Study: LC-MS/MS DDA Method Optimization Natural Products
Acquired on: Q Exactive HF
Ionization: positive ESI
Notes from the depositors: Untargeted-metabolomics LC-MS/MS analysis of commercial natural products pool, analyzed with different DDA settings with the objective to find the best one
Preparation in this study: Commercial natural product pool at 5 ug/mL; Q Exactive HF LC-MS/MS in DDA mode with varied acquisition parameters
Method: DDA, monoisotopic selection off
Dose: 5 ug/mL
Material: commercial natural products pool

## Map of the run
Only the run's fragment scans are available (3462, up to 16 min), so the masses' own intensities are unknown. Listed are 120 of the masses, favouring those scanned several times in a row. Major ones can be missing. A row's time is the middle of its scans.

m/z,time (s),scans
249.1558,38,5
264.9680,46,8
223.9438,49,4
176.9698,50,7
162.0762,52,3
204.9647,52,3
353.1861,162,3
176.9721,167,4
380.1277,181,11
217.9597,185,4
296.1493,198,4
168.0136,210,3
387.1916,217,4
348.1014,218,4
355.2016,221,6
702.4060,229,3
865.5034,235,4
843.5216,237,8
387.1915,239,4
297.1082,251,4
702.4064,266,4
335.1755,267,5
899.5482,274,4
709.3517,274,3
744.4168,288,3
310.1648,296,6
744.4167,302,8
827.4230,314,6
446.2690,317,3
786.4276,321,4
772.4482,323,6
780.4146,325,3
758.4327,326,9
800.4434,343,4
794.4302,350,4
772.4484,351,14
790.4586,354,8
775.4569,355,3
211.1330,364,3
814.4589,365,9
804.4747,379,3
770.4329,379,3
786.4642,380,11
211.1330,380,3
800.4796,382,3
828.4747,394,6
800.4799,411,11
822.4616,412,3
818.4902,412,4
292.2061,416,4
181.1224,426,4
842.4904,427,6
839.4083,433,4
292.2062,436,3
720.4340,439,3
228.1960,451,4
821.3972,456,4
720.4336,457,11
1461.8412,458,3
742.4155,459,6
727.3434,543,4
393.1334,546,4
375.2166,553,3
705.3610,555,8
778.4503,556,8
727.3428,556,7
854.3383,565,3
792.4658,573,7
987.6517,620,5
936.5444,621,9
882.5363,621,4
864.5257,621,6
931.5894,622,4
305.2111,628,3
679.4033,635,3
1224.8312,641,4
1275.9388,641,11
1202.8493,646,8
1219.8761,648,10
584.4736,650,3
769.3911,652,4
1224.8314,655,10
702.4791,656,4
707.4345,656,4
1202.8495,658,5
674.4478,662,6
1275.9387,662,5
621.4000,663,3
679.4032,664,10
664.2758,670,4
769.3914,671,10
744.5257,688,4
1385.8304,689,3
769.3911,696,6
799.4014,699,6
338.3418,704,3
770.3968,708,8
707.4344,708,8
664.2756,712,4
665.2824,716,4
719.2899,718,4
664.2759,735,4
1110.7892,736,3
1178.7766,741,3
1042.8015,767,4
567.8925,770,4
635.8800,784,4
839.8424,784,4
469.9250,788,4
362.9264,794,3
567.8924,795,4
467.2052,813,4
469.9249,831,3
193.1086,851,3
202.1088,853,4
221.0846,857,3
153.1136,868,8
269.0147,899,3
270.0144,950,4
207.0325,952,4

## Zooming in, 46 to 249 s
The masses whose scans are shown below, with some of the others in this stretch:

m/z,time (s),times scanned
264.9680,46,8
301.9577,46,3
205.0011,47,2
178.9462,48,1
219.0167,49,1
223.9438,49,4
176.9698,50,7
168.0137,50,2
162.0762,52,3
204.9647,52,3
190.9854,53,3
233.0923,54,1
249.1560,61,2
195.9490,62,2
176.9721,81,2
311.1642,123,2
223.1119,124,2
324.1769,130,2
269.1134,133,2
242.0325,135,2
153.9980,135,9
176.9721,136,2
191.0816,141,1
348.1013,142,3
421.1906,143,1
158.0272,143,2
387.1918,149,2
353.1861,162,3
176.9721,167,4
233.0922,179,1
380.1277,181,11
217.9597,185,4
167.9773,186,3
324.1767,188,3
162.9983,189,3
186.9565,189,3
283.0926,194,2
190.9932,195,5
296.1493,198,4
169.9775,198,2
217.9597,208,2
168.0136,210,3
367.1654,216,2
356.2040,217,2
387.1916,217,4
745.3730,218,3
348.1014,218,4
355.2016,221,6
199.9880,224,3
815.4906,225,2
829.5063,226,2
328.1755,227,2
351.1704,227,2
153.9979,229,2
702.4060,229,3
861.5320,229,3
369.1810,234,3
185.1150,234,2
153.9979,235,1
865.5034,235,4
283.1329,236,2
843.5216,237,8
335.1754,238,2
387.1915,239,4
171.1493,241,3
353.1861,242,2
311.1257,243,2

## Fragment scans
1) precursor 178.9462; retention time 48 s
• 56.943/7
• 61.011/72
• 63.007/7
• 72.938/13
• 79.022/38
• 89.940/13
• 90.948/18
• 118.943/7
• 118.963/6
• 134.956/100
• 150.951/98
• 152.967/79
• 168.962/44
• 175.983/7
Reads as inorganic or metal-containing ion. Confidence 0.80.

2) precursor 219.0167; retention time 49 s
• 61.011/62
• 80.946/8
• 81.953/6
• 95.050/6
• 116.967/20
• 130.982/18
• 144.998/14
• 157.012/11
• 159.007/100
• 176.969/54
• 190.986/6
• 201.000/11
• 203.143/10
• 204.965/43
Neutral losses: C3H6 to 176.969. No confident formula. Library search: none.

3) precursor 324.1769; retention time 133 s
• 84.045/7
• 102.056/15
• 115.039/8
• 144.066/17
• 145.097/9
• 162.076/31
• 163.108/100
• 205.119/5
Ion C12H26N3O7+, likely [M+H]+ of C12H25N3O7; structure open. Confidence 0.99. Class: Organooxygen compounds.
Chance of each structure for C12H25N3O7 [M+H]+:
- 4-O-(6-Amino-6-deoxy-glucopyranosyl)-2-deoxy-streptamine, NCC1OC(OC2C(N)CC(N)C(O)C2O)C(O)C(O)C1O (0.27)
- Paromamine, NC1CC(N)C(OC2OC(CO)C(O)C(O)C2N)C(O)C1O (0.21)
- Tobramycin, fragment AB or degraded, NC1CC(N)C(OC2OC(CO)C(O)C(N)C2O)C(O)C1O (0.10)
- none of these (0.42)
Annotated peaks:
- 205.119 = C8H17N2O4+
- 163.108 = C6H15N2O3+
- 162.076 = C6H12NO4+
- 145.097 = C6H13N2O2+
- 144.066 = C6H10NO3+
- 115.039 = C5H7O3+
- 102.056 = C4H8NO2+
- 84.045 = C4H6NO+

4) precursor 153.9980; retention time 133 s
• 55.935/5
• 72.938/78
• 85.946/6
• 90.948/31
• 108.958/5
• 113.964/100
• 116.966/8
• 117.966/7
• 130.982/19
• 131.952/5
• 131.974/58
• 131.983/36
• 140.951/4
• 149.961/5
Reads as inorganic or metal-containing ion. Confidence 0.80.

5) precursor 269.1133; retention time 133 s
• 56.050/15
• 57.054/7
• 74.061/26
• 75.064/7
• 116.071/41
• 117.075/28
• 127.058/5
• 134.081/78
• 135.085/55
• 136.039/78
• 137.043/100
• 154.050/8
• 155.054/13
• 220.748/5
Ion C12H17N2O5+, likely [M+H]+ of C12H16N2O5; structure open. A better scan would help confirm this. Confidence 0.92.
Chance of each structure for C12H16N2O5 [M+H]+:
- COC(=O)C(NC(=O)c1cccc(N)c1O)C(C)O (in silico) (0.18)
- none of these (0.82)
Annotated peaks:
- 154.050 = C7H8NO3+
- 136.039 = C7H6NO2+
- 134.081 = C5H12NO3+
- 116.071 = C5H10NO2+
- 74.061 = C3H8NO+
- 56.050 = C3H6N+

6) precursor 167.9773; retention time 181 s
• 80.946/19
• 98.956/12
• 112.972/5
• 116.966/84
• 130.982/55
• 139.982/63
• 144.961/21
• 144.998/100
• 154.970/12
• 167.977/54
Reads as inorganic or metal-containing ion. Confidence 0.80.

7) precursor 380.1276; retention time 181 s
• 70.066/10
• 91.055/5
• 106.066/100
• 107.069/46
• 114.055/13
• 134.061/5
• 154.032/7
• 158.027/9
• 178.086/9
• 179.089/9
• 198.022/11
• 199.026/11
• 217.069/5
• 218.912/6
Ion formula probably C17H22N3O5S+. Confidence 0.66.
Annotated peaks:
- 217.069 = C13H13OS+
- 198.022 = C8H8NO3S+
- 179.089 = C11H15S+
- 178.086 = C10H12NO2+
- 158.027 = C6H8NO2S+
- 154.032 = C7H8NOS+
- 134.061 = C8H8NO+
- 114.055 = C5H8NO2+
- 106.066 = C7H8N+
- 91.055 = C7H7+
- 70.066 = C4H8N+

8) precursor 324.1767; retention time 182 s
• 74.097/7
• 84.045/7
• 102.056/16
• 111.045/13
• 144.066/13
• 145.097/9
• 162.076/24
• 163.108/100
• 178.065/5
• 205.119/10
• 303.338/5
Ion C12H26N3O7+, likely [M+H]+ of C12H25N3O7; structure open. Confidence 0.96.
Chance of each structure for C12H25N3O7 [M+H]+:
- 4-O-(6-Amino-6-deoxy-glucopyranosyl)-2-deoxy-streptamine, NCC1OC(OC2C(N)CC(N)C(O)C2O)C(O)C(O)C1O (0.27)
- Paromamine, NC1CC(N)C(OC2OC(CO)C(O)C(O)C2N)C(O)C1O (0.21)
- Tobramycin, fragment AB or degraded, NC1CC(N)C(OC2OC(CO)C(O)C(N)C2O)C(O)C1O (0.10)
- none of these (0.42)
Annotated peaks:
- 205.119 = C8H17N2O4+
- 163.108 = C6H15N2O3+
- 162.076 = C6H12NO4+
- 145.097 = C6H13N2O2+
- 144.066 = C6H10NO3+
- 111.045 = C6H7O2+
- 102.056 = C4H8NO2+
- 84.045 = C4H6NO+
- 74.097 = C4H12N+

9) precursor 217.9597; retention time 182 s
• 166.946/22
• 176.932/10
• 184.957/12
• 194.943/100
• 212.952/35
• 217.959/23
Reads as inorganic or metal-containing ion. Confidence 0.80.

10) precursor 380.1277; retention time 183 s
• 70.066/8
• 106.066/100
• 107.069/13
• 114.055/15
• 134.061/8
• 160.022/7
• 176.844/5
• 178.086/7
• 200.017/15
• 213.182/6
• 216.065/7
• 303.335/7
Ion formula probably C17H22N3O5S+. Confidence 0.53.
Annotated peaks:
- 200.017 = C11H6NOS+
- 178.086 = C10H12NO2+
- 160.022 = C9H6NS+
- 134.061 = C8H8NO+
- 114.055 = C5H8NO2+
- 106.066 = C7H8N+
- 70.066 = C4H8N+

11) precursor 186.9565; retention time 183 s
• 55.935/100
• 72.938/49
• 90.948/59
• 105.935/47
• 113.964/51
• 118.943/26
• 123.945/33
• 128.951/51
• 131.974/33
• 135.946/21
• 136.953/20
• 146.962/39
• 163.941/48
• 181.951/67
Reads as inorganic or metal-containing ion. Confidence 0.80.

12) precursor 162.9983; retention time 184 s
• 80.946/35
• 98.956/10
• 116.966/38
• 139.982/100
Reads as inorganic or metal-containing ion. Confidence 0.80.

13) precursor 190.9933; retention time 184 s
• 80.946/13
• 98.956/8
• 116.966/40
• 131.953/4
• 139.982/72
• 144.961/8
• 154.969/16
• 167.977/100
Reads as inorganic or metal-containing ion. Confidence 0.80.

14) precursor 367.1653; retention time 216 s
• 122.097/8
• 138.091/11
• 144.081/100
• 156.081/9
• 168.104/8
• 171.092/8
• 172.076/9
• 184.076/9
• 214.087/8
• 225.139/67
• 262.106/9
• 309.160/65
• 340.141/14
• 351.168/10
Ion formula C21H23N2O4+; adduct and structure open. Confidence 0.91.
Annotated peaks:
- 309.160 = C19H21N2O2+ (C2H2O2 lost)
- 225.139 = C15H17N2+
- 214.087 = C13H12NO2+
- 184.076 = C12H10NO+
- 172.076 = C11H10NO+
- 171.092 = C11H11N2+
- 156.081 = C11H10N+
- 144.081 = C10H10N+
- 138.091 = C8H12NO+
- 122.097 = C8H12N+

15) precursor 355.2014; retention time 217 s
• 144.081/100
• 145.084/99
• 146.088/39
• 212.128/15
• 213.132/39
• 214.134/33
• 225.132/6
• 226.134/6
Ion formula C21H27N2O3+; adduct and structure open. Some main peaks are unassigned, so the spectrum may be mixed.

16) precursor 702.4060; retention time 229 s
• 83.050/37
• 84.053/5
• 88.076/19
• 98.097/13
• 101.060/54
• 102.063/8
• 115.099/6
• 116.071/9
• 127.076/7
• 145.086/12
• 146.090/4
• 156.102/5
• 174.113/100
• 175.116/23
[M+H]+ of C35H59NO13, probably Turimycin, COC1C(O)CC(=O)OC(C)CC=CC=CC(O)C(C)CC(CC=O)C1OC1OC(C)C(OC2CC(C)(O)C(O)C(C)O2)C(N(C)C)C1O. Confidence 0.76.
Chance of each structure for C35H59NO13 [M+H]+:
- Turimycin, COC1C(O)CC(=O)OC(C)CC=CC=CC(O)C(C)CC(CC=O)C1OC1OC(C)C(OC2CC(C)(O)C(O)C(C)O2)C(N(C)C)C1O (0.76)
- none of these (0.24)
Annotated peaks:
- 174.113 = C8H16NO3+
- 156.102 = C8H14NO2+
- 145.086 = C7H13O3+ (*C1CC(C)(O)C(O)C(C)O1)
- 127.076 = C7H11O2+
- 116.071 = C5H10NO2+
- 101.060 = C5H9O2+
- 98.097 = C6H12N+
- 88.076 = C4H10NO+
- 83.050 = C5H7O+

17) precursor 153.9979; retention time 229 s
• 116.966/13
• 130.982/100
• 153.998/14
Reads as inorganic or metal-containing ion. Confidence 0.80.

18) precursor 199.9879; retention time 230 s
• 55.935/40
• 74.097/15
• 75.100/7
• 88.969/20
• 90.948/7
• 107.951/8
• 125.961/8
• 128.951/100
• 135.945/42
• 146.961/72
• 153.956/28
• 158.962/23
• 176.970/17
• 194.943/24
Reads as inorganic or metal-containing ion. Confidence 0.80.

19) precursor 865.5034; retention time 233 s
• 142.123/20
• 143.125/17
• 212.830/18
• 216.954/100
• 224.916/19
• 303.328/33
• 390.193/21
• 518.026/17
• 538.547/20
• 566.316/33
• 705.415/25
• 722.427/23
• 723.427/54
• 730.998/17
Ion formula probably C43H74N2NaO14+. Some main peaks are unassigned, so the spectrum may be mixed.

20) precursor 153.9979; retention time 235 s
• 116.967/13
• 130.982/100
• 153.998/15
Reads as inorganic or metal-containing ion. Confidence 0.80.

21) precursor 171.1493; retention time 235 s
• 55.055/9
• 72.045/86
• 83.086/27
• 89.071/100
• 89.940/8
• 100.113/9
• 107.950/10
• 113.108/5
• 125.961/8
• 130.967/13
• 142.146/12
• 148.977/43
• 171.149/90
Ion C9H19N2O+, likely [M+H]+ of C9H18N2O; structure open. Confidence 0.87.
Chance of each structure for C9H18N2O [M+H]+:
- 3-Cyclohexyl-1,1-dimethylurea, CN(C)C(=O)NC1CCCCC1 (0.49)
- none of these (0.51)
Annotated peaks:
- 171.149 = C9H19N2O+ (precursor)
- 113.108 = C6H13N2+ (C3H6O lost)
- 100.113 = C6H14N+ (C3H5NO lost)
- 89.071 = C3H9N2O+ (C6H10 lost)
- 83.086 = C6H11+ (C3H8N2O lost)
- 72.045 = C3H6NO+ (C6H13N lost)
- 55.055 = C4H7+

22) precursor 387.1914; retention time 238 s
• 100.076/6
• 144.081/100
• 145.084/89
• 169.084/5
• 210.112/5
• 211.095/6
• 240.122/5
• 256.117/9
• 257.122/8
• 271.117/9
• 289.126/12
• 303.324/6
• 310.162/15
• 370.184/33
Ion formula C21H27N2O5+; adduct and structure open. A better scan would help confirm this. Some main peaks are unassigned, so the spectrum may be mixed.

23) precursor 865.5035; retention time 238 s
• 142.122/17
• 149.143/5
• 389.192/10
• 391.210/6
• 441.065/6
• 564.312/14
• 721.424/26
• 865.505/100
[M+Na]+ of C43H74N2O14; best candidate, uncertain: Spiramycin, COC1C(O)CC(=O)OC(C)CC=CC=CC(OC2CCC(N(C)C)C(C)O2)C(C)CC(CC=O)C1OC1OC(C)C(OC2CC(C)(O)C(O)C(C)O2)C(N(C)C)C1O. Confidence 0.67.
Chance of each structure for C43H74N2O14 [M+Na]+:
- Spiramycin, COC1C(O)CC(=O)OC(C)CC=CC=CC(OC2CCC(N(C)C)C(C)O2)C(C)CC(CC=O)C1OC1OC(C)C(OC2CC(C)(O)C(O)C(C)O2)C(N(C)C)C1O (0.67)
- COC1C(O)OC(=O)OC(C)CC=CC=CC(OC2CCC(N(C)C)C(C)O2)C(C)CC(CC=O)C1OC1OC(C)C(OC2CC(C)(O)C(O)C(C)O2)C(N(C)C)C1C (0.06)
- COC1C(O)CC(=O)OC(C)CC=CC=CC(OC2CCC(N(C)C)C(O)O2)C(C)CC(CC=O)C1OC1OC(C)C(OC2CC(C)(C)C(O)C(C)O2)C(N(C)C)C1O (0.03)
- COC1C(O)CC(=O)OC(C)CC2OC2C=CC(OC2CCC(N(C)C)C(C)O2)C(C)CC(CC=O)C1OC1CC(N(C)C)C(OC2CC(C)(O)C(O)C(C)O2)C(C)O1 (in silico) (0.03)
- COC1C(O)CC(=O)OC(C)CC=CC2OC2C(OC2CCC(N(C)C)C(C)O2)C(C)CC(CC=O)C1OC1CC(N(C)C)C(OC2CC(C)(O)C(O)C(C)O2)C(C)O1 (in silico) (0.03)
- none of these (0.18)
Annotated peaks:
- 865.505 = C43H74N2NaO14+ (precursor)
- 721.424 = C36H62N2NaO11+
- 391.210 = C20H32NaO6+
- 389.192 = C17H29N2O8+
- 142.122 = C8H16NO+

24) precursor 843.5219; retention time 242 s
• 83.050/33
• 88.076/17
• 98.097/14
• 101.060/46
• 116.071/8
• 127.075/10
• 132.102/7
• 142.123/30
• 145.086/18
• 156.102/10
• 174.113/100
Comes out with scan 23, and the two masses fit one molecule, C43H74N2O14, as [M+Na]+ there and [M+H]+ here. C43H74N2O14, seen as [M+H]+. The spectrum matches Spiramycin, COC1C(O)CC(=O)OC(C)CC=CC=CC(OC2CCC(N(C)C)C(C)O2)C(C)CC(CC=O)C1OC1OC(C)C(OC2CC(C)(O)C(O)C(C)O2)C(N(C)C)C1O (MSI level 2).
Annotated peaks:
- 174.113 = C8H16NO3+
- 156.102 = C8H14NO2+
- 145.086 = C7H13O3+ (*C1CC(C)(O)C(O)C(C)O1)
- 142.123 = C8H16NO+ (*C1CCC(N(C)C)C(C)O1)
- 132.102 = C6H14NO2+
- 127.075 = C7H11O2+
- 116.071 = C5H10NO2+
- 101.060 = C5H9O2+
- 98.097 = C6H12N+
- 88.076 = C4H10NO+
- 83.050 = C5H7O+

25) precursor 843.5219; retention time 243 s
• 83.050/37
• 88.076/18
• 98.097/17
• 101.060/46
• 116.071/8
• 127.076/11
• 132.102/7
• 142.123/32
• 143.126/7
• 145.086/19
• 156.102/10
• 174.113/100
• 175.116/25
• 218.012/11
Appears at about the same time as scan 23, and together they fit one molecule, C43H74N2O14, as [M+Na]+ there and [M+H]+ here. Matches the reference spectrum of Spiramycin. Formula C43H74N2O14, ion [M+H]+, structure C1=CC(OC2CCC(N(C)C)C(C)O2)C(C)CC(CC=O)C(OC2OC(C)C(OC3CC(C)(O)C(O)C(C)O3)C(N(C)C)C2O)C(OC)C(O)CC(=O)OC(C)CC=C1.
Annotated peaks:
- 174.113 = C8H16NO3+
- 156.102 = C8H14NO2+
- 145.086 = C7H13O3+ (*C1CC(C)(O)C(O)C(C)O1)
- 142.123 = C8H16NO+ (*C1CCC(N(C)C)C(C)O1)
- 132.102 = C6H14NO2+
- 127.076 = C7H11O2+
- 116.071 = C5H10NO2+
- 101.060 = C5H9O2+
- 98.097 = C6H12N+
- 88.076 = C4H10NO+
- 83.050 = C5H7O+

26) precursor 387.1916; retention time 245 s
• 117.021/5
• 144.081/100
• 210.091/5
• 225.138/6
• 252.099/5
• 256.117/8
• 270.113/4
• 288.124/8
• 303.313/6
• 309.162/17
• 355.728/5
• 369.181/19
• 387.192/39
Ion C21H27N2O5+, likely [M+H]+ of C21H26N2O5; structure open. Confidence 0.94.
Annotated peaks:
- 387.192 = C21H27N2O5+ (precursor)
- 369.181 = C21H25N2O4+ (H2O lost)
- 288.124 = C16H18NO4+ (C5H9NO lost)
- 270.113 = C16H16NO3+
- 256.117 = C12H18NO5+
- 225.138 = C15H17N2+
- 210.091 = C14H12NO+
- 144.081 = C10H10N+

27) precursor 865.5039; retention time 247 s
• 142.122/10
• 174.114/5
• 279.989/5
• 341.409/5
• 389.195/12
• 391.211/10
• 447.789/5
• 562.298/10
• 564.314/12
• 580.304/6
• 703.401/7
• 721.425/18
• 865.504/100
Elutes with scan 24, and the two masses fit one molecule, C43H74N2O14, as [M+H]+ there and [M+Na]+ here. Level 3: C43H74N2O14 | [M+Na]+ | Spiramycin or isomer | COC1C(O)CC(=O)OC(C)CC=CC=CC(OC2CCC(N(C)C)C(C)O2)C(C)CC(CC=O)C1OC1OC(C)C(OC2CC(C)(O)C(O)C(C)O2)C(N(C)C)C1O.
Annotated peaks:
- 865.504 = C43H74N2NaO14+ (precursor)
- 721.425 = C36H62N2NaO11+
- 564.314 = C28H47NNaO9+
- 391.211 = C20H32NaO6+
- 389.195 = C20H30NaO6+
- 142.122 = C8H16NO+

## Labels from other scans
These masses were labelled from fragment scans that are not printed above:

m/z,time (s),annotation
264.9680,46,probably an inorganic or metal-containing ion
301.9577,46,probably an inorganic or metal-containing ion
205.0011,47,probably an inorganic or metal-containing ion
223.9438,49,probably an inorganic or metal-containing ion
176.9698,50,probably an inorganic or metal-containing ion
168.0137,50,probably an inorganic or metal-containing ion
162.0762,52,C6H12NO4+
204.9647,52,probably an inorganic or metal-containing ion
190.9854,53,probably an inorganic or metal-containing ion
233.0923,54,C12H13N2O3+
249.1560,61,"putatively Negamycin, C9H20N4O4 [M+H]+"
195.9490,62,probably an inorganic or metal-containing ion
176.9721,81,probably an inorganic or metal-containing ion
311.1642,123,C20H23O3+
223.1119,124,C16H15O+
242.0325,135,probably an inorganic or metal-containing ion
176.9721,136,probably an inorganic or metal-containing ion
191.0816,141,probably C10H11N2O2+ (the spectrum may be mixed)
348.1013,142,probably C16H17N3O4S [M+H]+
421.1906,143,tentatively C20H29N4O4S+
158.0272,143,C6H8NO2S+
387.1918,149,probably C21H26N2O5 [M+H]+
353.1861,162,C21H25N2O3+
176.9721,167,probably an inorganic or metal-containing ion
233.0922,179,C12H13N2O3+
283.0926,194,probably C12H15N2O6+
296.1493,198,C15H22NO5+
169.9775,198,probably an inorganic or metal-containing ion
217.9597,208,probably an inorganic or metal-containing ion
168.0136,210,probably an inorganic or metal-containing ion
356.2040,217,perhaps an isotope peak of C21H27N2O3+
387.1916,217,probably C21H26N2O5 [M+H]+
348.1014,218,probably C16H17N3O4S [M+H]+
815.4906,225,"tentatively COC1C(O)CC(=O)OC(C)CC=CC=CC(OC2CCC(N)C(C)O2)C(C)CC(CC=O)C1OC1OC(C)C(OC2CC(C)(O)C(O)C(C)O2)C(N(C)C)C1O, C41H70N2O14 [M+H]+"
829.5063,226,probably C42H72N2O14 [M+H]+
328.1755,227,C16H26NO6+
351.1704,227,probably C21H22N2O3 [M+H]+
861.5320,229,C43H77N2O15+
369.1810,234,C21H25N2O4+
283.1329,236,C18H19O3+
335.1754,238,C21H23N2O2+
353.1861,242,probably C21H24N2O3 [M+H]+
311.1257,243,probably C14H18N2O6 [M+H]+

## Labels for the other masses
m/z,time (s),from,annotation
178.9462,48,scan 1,probably an inorganic or metal-containing ion
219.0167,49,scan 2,unassigned
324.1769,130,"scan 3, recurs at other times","probably C12H25N3O7 [M+H]+ (perhaps background, or a peak's tail)"
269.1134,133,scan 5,probably C12H16N2O5 [M+H]+
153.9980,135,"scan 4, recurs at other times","probably an inorganic or metal-containing ion (perhaps background, or a peak's tail)"
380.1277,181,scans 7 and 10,tentatively C17H22N3O5S+
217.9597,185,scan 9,probably an inorganic or metal-containing ion
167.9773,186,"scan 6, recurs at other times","probably an inorganic or metal-containing ion (perhaps background, or a peak's tail)"
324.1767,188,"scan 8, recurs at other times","probably C12H25N3O7 [M+H]+ (perhaps background, or a peak's tail)"
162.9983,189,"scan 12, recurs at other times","probably an inorganic or metal-containing ion (perhaps background, or a peak's tail)"
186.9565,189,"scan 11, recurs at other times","probably an inorganic or metal-containing ion (perhaps background, or a peak's tail)"
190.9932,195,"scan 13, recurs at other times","probably an inorganic or metal-containing ion (perhaps background, or a peak's tail)"
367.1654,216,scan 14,C21H23N2O4+
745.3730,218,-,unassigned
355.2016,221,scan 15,probably C21H27N2O3+ (the spectrum may be mixed)
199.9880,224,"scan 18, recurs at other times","probably an inorganic or metal-containing ion (perhaps background, or a peak's tail)"
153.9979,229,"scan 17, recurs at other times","probably an inorganic or metal-containing ion (perhaps background, or a peak's tail)"
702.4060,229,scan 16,"likely Turimycin, C35H59NO13 [M+H]+"
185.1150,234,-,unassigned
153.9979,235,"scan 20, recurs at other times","probably an inorganic or metal-containing ion (perhaps background, or a peak's tail)"
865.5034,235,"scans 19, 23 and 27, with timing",probably [M+Na]+ of the molecule that gives 843.5216 (putatively Spiramycin)
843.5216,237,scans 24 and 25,"putatively Spiramycin, C43H74N2O14 [M+H]+"
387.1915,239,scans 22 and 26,probably C21H26N2O5 [M+H]+
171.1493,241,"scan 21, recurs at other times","probably C9H18N2O [M+H]+ (perhaps background, or a peak's tail)"

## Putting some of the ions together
- At 237 s, 2 masses probably come from one molecule, putatively Spiramycin (C43H74N2O14): 843.5216 [M+H]+ and 865.5034 [M+Na]+.